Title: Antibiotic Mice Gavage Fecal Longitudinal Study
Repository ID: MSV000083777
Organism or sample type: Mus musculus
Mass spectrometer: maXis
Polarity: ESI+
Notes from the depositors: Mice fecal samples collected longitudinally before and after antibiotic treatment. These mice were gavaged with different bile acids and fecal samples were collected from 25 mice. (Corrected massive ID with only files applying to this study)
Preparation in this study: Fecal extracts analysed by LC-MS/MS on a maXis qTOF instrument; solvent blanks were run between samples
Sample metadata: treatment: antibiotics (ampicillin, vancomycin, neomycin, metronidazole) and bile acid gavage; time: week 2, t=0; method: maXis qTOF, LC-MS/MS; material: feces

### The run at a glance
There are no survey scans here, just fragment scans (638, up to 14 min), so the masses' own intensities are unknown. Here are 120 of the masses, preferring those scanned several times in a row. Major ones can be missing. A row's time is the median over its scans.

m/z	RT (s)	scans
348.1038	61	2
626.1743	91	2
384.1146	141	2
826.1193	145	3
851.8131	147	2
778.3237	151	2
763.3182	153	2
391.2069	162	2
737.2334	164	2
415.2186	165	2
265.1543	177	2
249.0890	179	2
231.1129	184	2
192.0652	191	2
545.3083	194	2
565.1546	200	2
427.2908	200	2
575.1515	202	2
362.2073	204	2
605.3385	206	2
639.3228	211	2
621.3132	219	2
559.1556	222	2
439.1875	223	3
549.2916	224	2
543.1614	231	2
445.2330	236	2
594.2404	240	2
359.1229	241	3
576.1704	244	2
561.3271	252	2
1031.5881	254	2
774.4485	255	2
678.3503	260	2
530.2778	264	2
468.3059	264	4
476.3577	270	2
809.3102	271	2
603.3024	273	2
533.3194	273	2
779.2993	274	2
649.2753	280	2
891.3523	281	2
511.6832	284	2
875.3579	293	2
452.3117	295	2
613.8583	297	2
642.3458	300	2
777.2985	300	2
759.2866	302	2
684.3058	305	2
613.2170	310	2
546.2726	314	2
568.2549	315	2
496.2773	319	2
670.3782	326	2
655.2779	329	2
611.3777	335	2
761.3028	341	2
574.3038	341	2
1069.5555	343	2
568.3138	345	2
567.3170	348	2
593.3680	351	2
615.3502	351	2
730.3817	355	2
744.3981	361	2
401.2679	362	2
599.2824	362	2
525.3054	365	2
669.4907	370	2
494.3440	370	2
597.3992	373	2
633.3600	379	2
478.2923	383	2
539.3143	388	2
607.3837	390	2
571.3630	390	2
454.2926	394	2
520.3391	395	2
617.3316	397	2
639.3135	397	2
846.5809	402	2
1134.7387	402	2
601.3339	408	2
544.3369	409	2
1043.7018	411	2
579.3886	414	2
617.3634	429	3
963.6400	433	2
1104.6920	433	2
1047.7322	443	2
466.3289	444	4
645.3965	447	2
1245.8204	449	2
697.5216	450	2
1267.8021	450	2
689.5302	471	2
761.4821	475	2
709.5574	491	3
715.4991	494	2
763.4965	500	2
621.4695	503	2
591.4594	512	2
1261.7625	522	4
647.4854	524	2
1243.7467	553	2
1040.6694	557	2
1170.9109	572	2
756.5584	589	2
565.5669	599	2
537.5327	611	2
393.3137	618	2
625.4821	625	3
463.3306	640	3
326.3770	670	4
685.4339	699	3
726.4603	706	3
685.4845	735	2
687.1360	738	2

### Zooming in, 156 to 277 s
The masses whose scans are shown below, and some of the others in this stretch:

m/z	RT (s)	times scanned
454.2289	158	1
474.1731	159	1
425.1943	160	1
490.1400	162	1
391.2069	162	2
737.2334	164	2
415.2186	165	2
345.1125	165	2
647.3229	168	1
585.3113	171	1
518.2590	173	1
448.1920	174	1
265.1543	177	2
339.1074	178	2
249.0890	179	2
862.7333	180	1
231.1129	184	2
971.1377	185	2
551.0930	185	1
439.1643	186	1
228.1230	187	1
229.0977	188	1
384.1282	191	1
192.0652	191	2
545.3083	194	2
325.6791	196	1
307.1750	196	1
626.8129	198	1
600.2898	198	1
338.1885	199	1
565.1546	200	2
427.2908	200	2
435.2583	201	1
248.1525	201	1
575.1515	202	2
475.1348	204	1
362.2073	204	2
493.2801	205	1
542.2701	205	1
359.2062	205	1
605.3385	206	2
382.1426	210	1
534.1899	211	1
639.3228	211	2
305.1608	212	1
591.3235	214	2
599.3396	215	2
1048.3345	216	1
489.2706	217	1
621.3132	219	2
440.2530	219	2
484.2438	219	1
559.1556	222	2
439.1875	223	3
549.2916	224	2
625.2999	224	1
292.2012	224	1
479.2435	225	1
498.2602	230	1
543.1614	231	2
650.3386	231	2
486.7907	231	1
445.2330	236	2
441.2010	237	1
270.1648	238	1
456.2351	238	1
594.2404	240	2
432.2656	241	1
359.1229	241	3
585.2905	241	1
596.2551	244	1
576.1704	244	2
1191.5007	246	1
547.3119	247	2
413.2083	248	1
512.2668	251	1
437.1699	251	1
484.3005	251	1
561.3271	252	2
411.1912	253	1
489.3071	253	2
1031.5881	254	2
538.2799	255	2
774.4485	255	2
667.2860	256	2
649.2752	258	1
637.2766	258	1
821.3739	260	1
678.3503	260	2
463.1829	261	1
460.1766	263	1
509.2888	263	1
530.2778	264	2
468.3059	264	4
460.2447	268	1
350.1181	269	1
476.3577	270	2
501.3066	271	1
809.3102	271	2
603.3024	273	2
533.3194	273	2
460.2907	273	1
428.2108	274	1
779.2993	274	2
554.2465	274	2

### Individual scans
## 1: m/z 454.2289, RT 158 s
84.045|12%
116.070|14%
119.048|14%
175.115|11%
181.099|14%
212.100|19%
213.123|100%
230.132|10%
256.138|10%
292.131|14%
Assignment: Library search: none. No formula scored well. Low-mass fragments fit 116.070 C5H10NO2+, 84.045 C4H6NO+.

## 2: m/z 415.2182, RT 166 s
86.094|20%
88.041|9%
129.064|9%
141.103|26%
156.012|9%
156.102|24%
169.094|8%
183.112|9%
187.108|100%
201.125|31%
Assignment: Tentative composition C18H31N4O7+. Confidence 0.57.
Peaks:
  141.103: C7H13N2O+
  156.102: C8H14NO2+
  183.112: C9H15N2O2+
  187.108: C8H15N2O3+
  201.125: C12H15N3+•

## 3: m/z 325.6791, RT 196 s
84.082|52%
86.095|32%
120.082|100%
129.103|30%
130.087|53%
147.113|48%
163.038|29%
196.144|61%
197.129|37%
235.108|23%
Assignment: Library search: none. No formula scored well.

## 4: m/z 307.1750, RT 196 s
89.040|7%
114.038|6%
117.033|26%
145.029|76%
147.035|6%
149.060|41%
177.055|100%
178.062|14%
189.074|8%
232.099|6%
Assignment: [M+H]+ of C15H22N4O3, probably Feruloyl agmatine, COc1cc(C=CC(=O)NCCCCNC(=N)N)ccc1O. Confidence 0.79. Likely class: Cinnamic acids and derivatives.
Structure candidates for C15H22N4O3 [M+H]+, most likely first:
  0.79 Feruloyl agmatine, COc1cc(C=CC(=O)NCCCCNC(=N)N)ccc1O
  0.21 not listed
Peaks:
  117.033: C8H5O+ (loss of C7H18N4O2)
  145.029: C9H5O2+ (loss of C6H18N4O)
  149.060: C9H9O2+ (piece *C=Cc1ccc(O)c(OC)c1)
  177.055: C10H9O3+ feruloyl acylium
  178.062: C8H8N3O2+ (loss of C7H15NO)

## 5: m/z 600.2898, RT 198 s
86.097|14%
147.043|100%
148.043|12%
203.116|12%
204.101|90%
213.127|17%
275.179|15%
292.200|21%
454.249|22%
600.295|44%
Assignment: Tentative composition C31H42N3O9+. Confidence 0.53.
Peaks:
  86.097: C5H12N+
  147.043: C9H7O2+
  204.101: C12H14NO2+
  213.127: C15H17O+
  275.179: C21H23+
  454.249: C29H32N3O2+
  600.295: C31H42N3O9+ precursor

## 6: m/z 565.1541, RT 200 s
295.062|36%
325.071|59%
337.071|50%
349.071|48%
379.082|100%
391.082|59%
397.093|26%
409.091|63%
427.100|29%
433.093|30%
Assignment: The ion is C26H29O14+. Confidence 1.00. Likely class: Flavonoids.
Peaks:
  325.071: C18H13O6+
  337.071: C19H13O6+
  397.093: C21H17O8+ (loss of C5H12O6)
  427.100: C22H19O9+ (loss of C4H10O5)
  433.093: C24H17O8+

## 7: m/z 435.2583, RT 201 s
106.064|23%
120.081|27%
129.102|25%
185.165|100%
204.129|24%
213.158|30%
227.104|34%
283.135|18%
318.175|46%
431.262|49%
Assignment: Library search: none. No formula scored well. Low-mass fragments fit 120.081 C8H10N+.

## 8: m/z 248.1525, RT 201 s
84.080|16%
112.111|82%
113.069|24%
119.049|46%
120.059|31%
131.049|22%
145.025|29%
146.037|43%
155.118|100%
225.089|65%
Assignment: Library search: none. No formula scored well. Low-mass fragments fit 155.118 C8H15N2O+, 84.080 C5H10N+.

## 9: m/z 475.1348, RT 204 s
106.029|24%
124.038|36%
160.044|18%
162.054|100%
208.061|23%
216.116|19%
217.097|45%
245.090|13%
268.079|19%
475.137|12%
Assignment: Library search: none. No formula scored well.

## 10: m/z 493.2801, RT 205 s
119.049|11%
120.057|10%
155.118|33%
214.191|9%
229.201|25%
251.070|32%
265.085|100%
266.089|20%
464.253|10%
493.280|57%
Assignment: Tentatively O=C1C2c3cc(ccc3OC2c2ccc(O)cc2)C2CC(O)=NCCCN1CCCCNCCCN2 or a related isomer (C28H36N4O4, [M+H]+). Confidence 0.51. Likely class: 2-arylbenzofuran flavonoids.
Structure candidates for C28H36N4O4 [M+H]+, most likely first:
  0.35 O=C1C2c3cc(ccc3OC2c2ccc(O)cc2)C2CC(O)=NCCCN1CCCCNCCCN2
  0.12 O=C1CC2NCCCNCCCCN(CCCN1)C(=O)C=Cc1ccc(O)c(c1)Oc1ccc2cc1
  0.11 O=C1CC2NCCCNCCCCN(CCCN1)C(=O)C1c3c(cccc32)OC1c1ccc(O)cc1
  0.06 O=C1CC2NCCCCNCCCN(CCCN1)C(=O)C1c3cc2ccc3OC1c1ccc(O)cc1
  0.36 not listed
Peaks:
  119.049: C8H7O+
  120.057: C8H8O+•
  155.118: C8H15N2O+
  214.191: C11H24N3O+
  229.201: C11H25N4O+
  251.070: C16H11O3+
  265.085: C17H13O3+
  464.253: C27H34N3O4+ (loss of CH3N)
  493.280: C28H37N4O4+ precursor

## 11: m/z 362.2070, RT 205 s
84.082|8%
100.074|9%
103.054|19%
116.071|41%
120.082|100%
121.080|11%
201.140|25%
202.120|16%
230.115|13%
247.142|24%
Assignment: Tentative composition C19H28N3O4+. A better scan would help confirm this.

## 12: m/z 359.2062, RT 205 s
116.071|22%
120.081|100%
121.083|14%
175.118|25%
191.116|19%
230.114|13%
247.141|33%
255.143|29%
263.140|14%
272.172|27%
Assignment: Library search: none. No formula scored well. Low-mass fragments fit 120.081 C8H10N+, 116.071 C5H10NO2+.

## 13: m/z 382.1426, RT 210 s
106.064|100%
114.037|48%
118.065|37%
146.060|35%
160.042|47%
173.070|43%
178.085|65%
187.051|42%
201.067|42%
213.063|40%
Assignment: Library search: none. No formula scored well. Low-mass fragments fit 118.065 C8H8N+, 106.064 C7H8N+.

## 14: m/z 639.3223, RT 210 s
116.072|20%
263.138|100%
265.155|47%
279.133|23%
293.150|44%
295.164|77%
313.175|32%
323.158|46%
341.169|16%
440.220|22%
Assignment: Tentative composition C30H47N4O11+. Confidence 0.64.
Structure candidates for C30H46N4O11 [M+H]+, most likely first:
  0.14 CC(C)CC(NC(=O)C(NCC(=O)C(O)C(O)C(O)CO)C(C)O)C(=O)NC(Cc1ccccc1)C(=O)N1CCCC1C(=O)O (in silico)
  0.86 not listed
Peaks:
  263.138: C14H19N2O3+
  265.155: C14H21N2O3+
  279.133: C14H19N2O4+
  293.150: C15H21N2O4+
  295.164: C15H23N2O4+
  313.175: C15H25N2O5+
  323.158: C16H23N2O5+
  341.169: C16H25N2O6+
  440.220: C26H32O6+•

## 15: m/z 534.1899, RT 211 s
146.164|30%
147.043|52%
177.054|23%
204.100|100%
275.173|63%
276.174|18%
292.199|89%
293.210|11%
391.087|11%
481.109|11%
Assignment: Ion C25H32N3O8S+, likely [M+H]+ of C25H31N3O8S; structure open. Confidence 0.85.
Structure candidates for C25H31N3O8S [M+H]+, most likely first:
  0.12 O=C(C=Cc1ccc(O)cc1)NCCCCNCCCNC(=O)C=Cc1ccc(O)c(OS(=O)(=O)O)c1 (in silico)
  0.05 O=C(C=Cc1ccc(O)cc1)NCCCCNCCCNC(=O)C=Cc1ccc(OS(=O)(=O)O)c(O)c1 (in silico)
  0.83 not listed
Peaks:
  147.043: C7H5N3O+•
  391.087: C22H17NO4S+•

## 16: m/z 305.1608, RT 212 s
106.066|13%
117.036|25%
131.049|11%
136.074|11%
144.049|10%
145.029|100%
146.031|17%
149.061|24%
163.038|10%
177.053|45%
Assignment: Tentative composition C15H21N4O3+. Confidence 0.57.
Structure candidates for C15H20N4O3 [M+H]+, most likely first:
  0.32 COc1ccc(C=CC(=O)NC2CCCN2C(=N)N)cc1O
  0.68 not listed
Peaks:
  106.066: C7H8N+ (loss of C8H13N3O3)
  131.049: C9H7O+ (loss of C6H14N4O2)
  136.074: C6H8N4+•
  145.029: C9H5O2+ (loss of C6H16N4O)
  163.038: C9H7O3+ (loss of C6H14N4)
  177.053: C8H7N3O2+•

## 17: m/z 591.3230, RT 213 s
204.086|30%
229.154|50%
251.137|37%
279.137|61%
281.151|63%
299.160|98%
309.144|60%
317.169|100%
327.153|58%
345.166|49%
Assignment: Ion C26H47N4O11+, likely [M+H]+ of C26H46N4O11; structure open. Confidence 0.74.
Peaks:
  204.086: C8H14NO5+
  229.154: C11H21N2O3+
  279.137: C19H19O2+
  281.151: C14H21N2O4+
  299.160: C14H23N2O5+
  309.144: C15H21N2O5+
  317.169: C14H25N2O6+
  345.166: C15H25N2O7+

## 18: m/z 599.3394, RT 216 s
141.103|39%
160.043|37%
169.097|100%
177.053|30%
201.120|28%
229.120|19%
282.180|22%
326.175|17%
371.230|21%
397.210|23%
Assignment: Ion C27H47N6O9+, likely [M+H]+ of C27H46N6O9; structure open. Confidence 0.92. Likely class: Polypeptides. A better scan would help confirm this.
Peaks:
  169.097: C8H13N2O2+
  177.053: C8H7N3O2+•
  229.120: C11H13N6+
  282.180: C14H24N3O3+
  326.175: C20H24NO3+

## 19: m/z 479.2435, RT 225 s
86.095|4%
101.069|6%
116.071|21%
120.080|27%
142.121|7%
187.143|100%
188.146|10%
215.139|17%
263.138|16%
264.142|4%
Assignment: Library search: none. No formula scored well. Low-mass fragments fit 120.080 C8H10N+, 116.071 C5H10NO2+.

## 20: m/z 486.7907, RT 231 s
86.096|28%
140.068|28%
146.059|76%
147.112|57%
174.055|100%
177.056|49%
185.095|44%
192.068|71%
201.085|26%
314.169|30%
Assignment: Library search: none. No formula scored well. Low-mass fragments fit 147.112 C6H15N2O2+, 86.096 C5H12N+.

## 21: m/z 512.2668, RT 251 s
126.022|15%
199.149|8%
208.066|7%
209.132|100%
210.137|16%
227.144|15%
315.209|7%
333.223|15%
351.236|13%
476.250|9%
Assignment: Ion C26H42NO7S+, likely [M+H]+ of C26H41NO7S; structure open. Confidence 0.75. Likely class: Steroids and steroid derivatives.
Structure candidates for C26H41NO7S [M+H]+, most likely first:
  0.11 CC(CCC(=O)NCCS(=O)(=O)O)C1CCC2C3C(O)CC4=CC(=O)CCC4(C)C3CC(O)C12C (in silico)
  0.89 not listed
Peaks:
  126.022: C2H8NO3S+
  199.149: C15H19+
  209.132: C16H17+
  315.209: C24H27+
  333.223: C21H33OS+ (loss of C5H9NO6)

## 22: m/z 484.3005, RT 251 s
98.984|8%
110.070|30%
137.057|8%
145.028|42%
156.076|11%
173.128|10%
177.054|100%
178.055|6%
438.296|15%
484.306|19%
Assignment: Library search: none. No formula scored well. Neutral losses: CH2O2 to 438.296. Low-mass fragments fit 156.076 C6H10N3O2+.

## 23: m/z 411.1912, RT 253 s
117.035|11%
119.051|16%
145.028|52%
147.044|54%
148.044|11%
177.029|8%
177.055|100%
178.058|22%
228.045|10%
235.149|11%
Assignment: [M+H]+ of C23H26N2O5, probably COc1cc(C=CC(=O)NCCCCNC(=O)C=Cc2ccc(O)cc2)ccc1O. Confidence 0.75. Likely class: Cinnamic acids and derivatives.
Structure candidates for C23H26N2O5 [M+H]+, most likely first:
  0.75 COc1cc(C=CC(=O)NCCCCNC(=O)C=Cc2ccc(O)cc2)ccc1O
  0.25 not listed
Peaks:
  145.028: C9H5O2+
  147.044: C9H7O2+ coumaroyl acylium
  177.029: C8H5N2O3+
  177.055: C10H9O3+ feruloyl acylium
  235.149: C18H19+ (loss of C5H8N2O5)

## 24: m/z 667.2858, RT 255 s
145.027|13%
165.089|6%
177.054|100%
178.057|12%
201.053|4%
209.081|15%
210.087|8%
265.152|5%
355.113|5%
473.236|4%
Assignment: Tentative composition C35H43N2O11+. Confidence 0.75.
Peaks:
  177.054: C10H9O3+
  209.081: C11H13O4+

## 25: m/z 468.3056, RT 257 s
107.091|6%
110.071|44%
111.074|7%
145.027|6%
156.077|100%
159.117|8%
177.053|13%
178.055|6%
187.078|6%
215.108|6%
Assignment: Ion C24H42N3O6+, likely [M+H]+ of C24H41N3O6; structure open. A better scan would help confirm this. Confidence 0.71.
Structure candidates for C24H41N3O6 [M+H]+, most likely first:
  0.13 CCCCCCCCC1OOC(CCCCCCCC(=O)NC(Cc2cnc[nH]2)C(=O)O)O1 (in silico)
  0.87 not listed
Peaks:
  110.071: C5H8N3+
  156.077: C6H10N3O2+
  159.117: C12H15+
  177.053: C8H7N3O2+•

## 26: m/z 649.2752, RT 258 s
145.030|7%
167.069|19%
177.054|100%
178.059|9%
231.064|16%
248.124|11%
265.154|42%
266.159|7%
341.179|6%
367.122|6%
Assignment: Ion C35H41N2O10+, likely [M+H]+ of C35H40N2O10; structure open. A better scan would help confirm this. Confidence 0.75.
Peaks:
  167.069: C9H11O3+
  177.054: C10H9O3+
  231.064: C13H11O4+
  265.154: C14H21N2O3+
  341.179: C14H29O9+

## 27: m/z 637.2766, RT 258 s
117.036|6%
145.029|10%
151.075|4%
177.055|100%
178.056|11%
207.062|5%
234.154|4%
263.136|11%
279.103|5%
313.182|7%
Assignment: Tentative composition C35H37N6O6+. Confidence 0.55.
Peaks:
  151.075: C9H11O2+
  177.055: C10H9O3+
  207.062: C7H7N6O2+
  263.136: C9H19N4O5+
  279.103: C18H15O3+

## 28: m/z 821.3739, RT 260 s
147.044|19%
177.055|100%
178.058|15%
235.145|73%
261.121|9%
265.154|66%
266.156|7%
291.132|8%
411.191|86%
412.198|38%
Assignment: Tentative composition C46H53N4O10+. Confidence 0.90.
Peaks:
  147.044: C9H7O2+
  177.055: C10H9O3+
  235.145: C13H19N2O2+
  265.154: C14H21N2O3+
  411.191: C23H27N2O5+
  412.198: C20H30NO8+

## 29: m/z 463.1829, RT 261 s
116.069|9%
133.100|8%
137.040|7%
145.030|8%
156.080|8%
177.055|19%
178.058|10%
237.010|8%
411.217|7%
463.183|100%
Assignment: [M+Na]+ of C24H28N2O6; best candidate, uncertain: Diferuloyl putrescine, COc1cc(C=CC(=O)NCCCCNC(=O)C=Cc2ccc(O)c(OC)c2)ccc1O. This ion alone may not settle the call. Confidence 0.59.
Peaks:
  133.100: C10H13+
  156.080: C11H10N+
  177.055: C10H9O3+
  463.183: C24H28N2NaO6+ precursor

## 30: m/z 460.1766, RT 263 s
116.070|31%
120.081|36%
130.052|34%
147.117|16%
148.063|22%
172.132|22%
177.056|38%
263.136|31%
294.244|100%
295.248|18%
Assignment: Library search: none. No formula scored well. Low-mass fragments fit 147.117 C11H15+, 120.081 C8H10N+, 116.070 C5H10NO2+.

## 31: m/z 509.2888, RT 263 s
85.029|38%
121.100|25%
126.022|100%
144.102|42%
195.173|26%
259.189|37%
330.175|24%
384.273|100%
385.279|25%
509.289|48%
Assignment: Ion C23H45N2O8S+, likely [M+H]+ of C23H44N2O8S; structure open. Confidence 0.90. Likely class: Fatty Acyls.
Structure candidates for C23H44N2O8S [M+H]+, most likely first:
  0.22 C[N+](C)(C)CC(CC(=O)[O-])OC(=O)CCCCCCCCCCCCC(=O)NCCS(=O)(=O)O (in silico)
  0.78 not listed
Peaks:
  85.029: C4H5O2+
  121.100: C9H13+
  126.022: C2H8NO3S+
  144.102: C7H14NO2+
  259.189: C14H27O4+
  330.175: C16H28NO4S+ (loss of C7H17NO4)
  384.273: C21H38NO5+ (loss of C2H7NO3S)
  509.289: C23H45N2O8S+ precursor

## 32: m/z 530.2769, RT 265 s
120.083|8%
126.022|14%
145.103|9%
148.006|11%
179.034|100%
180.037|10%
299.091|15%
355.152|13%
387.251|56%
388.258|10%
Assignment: Tentative composition C26H44NO8S+. A better scan would help confirm this. Confidence 0.70.
Peaks:
  179.034: C9H7O4+
  387.251: C24H35O4+

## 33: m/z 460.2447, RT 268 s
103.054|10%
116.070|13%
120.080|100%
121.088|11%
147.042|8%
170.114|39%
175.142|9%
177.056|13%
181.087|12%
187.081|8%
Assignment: Ion C24H34N3O6+, likely [M+H]+ of C24H33N3O6; structure open. Confidence 0.76. Likely class: Carboxylic acids and derivatives. A better scan would help confirm this.
Peaks:
  103.054: C8H7+
  116.070: C5H10NO2+
  120.080: C8H10N+
  121.088: C8H11N+•
  177.056: C10H9O3+

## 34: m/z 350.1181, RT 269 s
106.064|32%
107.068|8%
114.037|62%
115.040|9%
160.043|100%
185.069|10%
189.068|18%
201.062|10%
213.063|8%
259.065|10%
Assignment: [M+H]+ of C16H19N3O4S; probably Ampicillin, CC1(C)SC2C(NC(=O)C(N)c3ccccc3)C(=O)N2C1C(=O)O or a near isomer. Confidence 0.86. Likely class: Lactams.
Peaks:
  106.064: C7H8N+
  114.037: C5H8NS+
  160.043: C6H10NO2S+ (loss of C10H10N2O2)
  185.069: C8H11NO4+•
  189.068: C7H13N2O2S+ (loss of C9H7NO2)
  259.065: C14H13NO2S+•

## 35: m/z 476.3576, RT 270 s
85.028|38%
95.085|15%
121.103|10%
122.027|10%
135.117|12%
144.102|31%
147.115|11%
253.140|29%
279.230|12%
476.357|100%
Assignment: Tentative composition C25H50NO7+. A better scan would help confirm this.

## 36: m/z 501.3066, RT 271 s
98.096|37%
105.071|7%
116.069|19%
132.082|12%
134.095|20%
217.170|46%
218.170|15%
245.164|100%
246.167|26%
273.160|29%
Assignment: Ion C27H41N4O5+, likely [M+H]+ of C27H40N4O5; structure open. A better scan would help confirm this. Confidence 0.71.
Peaks:
  98.096: C6H12N+
  217.170: C14H21N2+
  245.164: C15H21N2O+
  273.160: C16H21N2O2+

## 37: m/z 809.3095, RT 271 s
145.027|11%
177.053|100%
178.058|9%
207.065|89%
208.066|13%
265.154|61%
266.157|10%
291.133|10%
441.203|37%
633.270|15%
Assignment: Tentative composition C41H49N2O15+. Confidence 0.85.
Peaks:
  145.027: C9H5O2+
  207.065: C11H11O4+
  265.154: C14H21N2O3+
  291.133: C15H19N2O4+
  441.203: C24H29N2O6+
  633.270: C36H41O10+ (loss of C5H8N2O5)

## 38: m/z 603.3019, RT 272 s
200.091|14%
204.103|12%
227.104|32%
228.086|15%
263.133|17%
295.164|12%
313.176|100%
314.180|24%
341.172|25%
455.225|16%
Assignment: Ion C30H43N4O9+, likely [M+H]+ of C30H42N4O9; structure open. A better scan would help confirm this. Confidence 0.86.
Peaks:
  200.091: C9H14NO4+
  227.104: C13H13N3O+•
  228.086: C10H14NO5+
  263.133: C9H19N4O5+
  295.164: C15H23N2O4+
  313.176: C15H25N2O5+
  341.172: C16H25N2O6+
  455.225: C23H35O9+ (loss of C7H8N4)

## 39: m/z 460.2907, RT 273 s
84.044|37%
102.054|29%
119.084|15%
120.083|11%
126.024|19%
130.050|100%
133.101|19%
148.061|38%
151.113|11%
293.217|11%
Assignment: Tentative composition C23H42NO8+. Confidence 0.75.
Peaks:
  84.044: C4H6NO+
  102.054: C4H8NO2+
  130.050: C5H8NO3+
  133.101: C10H13+
  148.061: C5H10NO4+

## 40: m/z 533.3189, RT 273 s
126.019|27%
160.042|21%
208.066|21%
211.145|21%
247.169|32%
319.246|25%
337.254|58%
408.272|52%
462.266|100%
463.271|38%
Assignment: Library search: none. No formula scored well. Low-mass fragments fit 126.019 C5H4NO3+.

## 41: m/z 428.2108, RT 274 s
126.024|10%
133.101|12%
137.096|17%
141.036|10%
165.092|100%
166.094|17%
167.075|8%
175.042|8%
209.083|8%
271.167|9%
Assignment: Tentative composition C21H34NO6S+.

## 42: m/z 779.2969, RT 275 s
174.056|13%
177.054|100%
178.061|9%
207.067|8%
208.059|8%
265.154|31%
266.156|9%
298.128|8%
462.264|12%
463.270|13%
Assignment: Ion C40H47N2O14+, likely [M+H]+ of C40H46N2O14; structure open. A better scan would help confirm this. Confidence 0.77.
Peaks:
  174.056: C10H8NO2+
  177.054: C10H9O3+
  208.059: C10H10NO4+
  265.154: C14H21N2O3+
  298.128: C14H20NO6+
  462.264: C29H36NO4+
  463.270: C26H39O7+

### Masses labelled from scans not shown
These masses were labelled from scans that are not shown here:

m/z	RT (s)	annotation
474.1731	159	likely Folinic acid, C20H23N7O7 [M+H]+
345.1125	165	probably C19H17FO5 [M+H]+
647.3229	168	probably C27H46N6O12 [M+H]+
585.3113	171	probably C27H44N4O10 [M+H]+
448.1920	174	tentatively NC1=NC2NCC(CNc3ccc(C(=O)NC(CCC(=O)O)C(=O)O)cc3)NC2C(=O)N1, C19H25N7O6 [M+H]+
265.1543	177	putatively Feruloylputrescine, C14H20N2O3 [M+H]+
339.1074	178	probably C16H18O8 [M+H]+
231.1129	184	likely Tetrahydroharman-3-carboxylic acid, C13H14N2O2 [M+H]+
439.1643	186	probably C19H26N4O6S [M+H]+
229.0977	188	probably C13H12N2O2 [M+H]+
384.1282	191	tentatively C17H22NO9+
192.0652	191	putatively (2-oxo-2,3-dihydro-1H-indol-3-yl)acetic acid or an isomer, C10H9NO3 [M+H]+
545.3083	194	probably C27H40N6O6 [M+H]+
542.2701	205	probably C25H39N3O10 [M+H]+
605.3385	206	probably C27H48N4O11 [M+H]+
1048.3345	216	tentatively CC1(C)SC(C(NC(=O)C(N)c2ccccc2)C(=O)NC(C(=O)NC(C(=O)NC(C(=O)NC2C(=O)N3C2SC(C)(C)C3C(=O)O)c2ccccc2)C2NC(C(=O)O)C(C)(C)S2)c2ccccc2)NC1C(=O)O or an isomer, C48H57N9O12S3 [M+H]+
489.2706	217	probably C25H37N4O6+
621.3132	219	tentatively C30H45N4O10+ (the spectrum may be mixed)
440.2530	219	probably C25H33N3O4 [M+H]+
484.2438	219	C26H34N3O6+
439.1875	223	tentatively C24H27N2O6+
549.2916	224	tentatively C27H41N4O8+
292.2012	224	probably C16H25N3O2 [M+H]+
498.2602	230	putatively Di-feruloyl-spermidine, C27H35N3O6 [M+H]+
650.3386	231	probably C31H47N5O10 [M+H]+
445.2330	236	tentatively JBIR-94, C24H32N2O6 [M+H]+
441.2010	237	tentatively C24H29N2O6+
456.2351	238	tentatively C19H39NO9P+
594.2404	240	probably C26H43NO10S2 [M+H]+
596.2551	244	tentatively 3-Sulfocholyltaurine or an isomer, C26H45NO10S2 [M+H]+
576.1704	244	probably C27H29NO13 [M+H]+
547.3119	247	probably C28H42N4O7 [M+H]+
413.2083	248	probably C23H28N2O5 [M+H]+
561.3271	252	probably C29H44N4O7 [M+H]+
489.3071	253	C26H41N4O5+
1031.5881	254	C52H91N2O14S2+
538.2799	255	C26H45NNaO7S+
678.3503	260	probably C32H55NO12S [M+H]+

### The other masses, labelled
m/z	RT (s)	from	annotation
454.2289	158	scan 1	not assigned
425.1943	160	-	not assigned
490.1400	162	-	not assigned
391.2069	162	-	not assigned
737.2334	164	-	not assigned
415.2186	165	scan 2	tentatively C18H31N4O7+
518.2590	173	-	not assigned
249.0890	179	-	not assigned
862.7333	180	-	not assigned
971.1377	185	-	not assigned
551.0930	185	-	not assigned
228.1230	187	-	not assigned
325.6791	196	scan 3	not assigned
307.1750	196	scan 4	likely Feruloyl agmatine, C15H22N4O3 [M+H]+
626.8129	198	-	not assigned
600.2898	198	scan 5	tentatively C31H42N3O9+
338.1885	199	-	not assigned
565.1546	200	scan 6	C26H29O14+
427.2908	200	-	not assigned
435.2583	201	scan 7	not assigned
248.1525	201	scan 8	not assigned
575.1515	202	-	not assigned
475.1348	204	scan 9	not assigned
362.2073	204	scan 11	tentatively C19H28N3O4+
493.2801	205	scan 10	tentatively O=C1C2c3cc(ccc3OC2c2ccc(O)cc2)C2CC(O)=NCCCN1CCCCNCCCN2 or an isomer, C28H36N4O4 [M+H]+
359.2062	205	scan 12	not assigned
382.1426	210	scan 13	not assigned
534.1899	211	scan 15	probably C25H31N3O8S [M+H]+
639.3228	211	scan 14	tentatively C30H47N4O11+
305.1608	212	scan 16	tentatively C15H21N4O3+
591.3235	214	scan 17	probably C26H46N4O11 [M+H]+
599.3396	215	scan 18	probably C27H46N6O9 [M+H]+
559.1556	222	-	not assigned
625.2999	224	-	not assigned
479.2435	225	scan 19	not assigned
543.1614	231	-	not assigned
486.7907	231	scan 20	not assigned
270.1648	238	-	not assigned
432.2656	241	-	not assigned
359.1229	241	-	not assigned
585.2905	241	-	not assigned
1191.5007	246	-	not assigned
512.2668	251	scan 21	probably C26H41NO7S [M+H]+
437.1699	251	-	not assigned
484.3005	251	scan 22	not assigned
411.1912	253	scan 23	likely COc1cc(C=CC(=O)NCCCCNC(=O)C=Cc2ccc(O)cc2)ccc1O, C23H26N2O5 [M+H]+
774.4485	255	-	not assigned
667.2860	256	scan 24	tentatively C35H43N2O11+
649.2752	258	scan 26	probably C35H40N2O10 [M+H]+
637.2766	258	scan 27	tentatively C35H37N6O6+
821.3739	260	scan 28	tentatively C46H53N4O10+
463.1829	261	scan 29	tentatively Diferuloyl putrescine, C24H28N2O6 [M+Na]+
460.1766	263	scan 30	not assigned
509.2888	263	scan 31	probably C23H44N2O8S [M+H]+
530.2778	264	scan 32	tentatively C26H44NO8S+
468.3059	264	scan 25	probably C24H41N3O6 [M+H]+
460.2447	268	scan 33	probably C24H33N3O6 [M+H]+
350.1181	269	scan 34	likely Ampicillin or an isomer, C16H19N3O4S [M+H]+
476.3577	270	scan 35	tentatively C25H50NO7+
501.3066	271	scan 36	probably C27H40N4O5 [M+H]+
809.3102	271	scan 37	tentatively C41H49N2O15+
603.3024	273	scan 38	probably C30H42N4O9 [M+H]+
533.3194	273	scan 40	not assigned
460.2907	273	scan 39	tentatively C23H42NO8+
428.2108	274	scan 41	tentatively C21H34NO6S+
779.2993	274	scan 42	probably C40H46N2O14 [M+H]+
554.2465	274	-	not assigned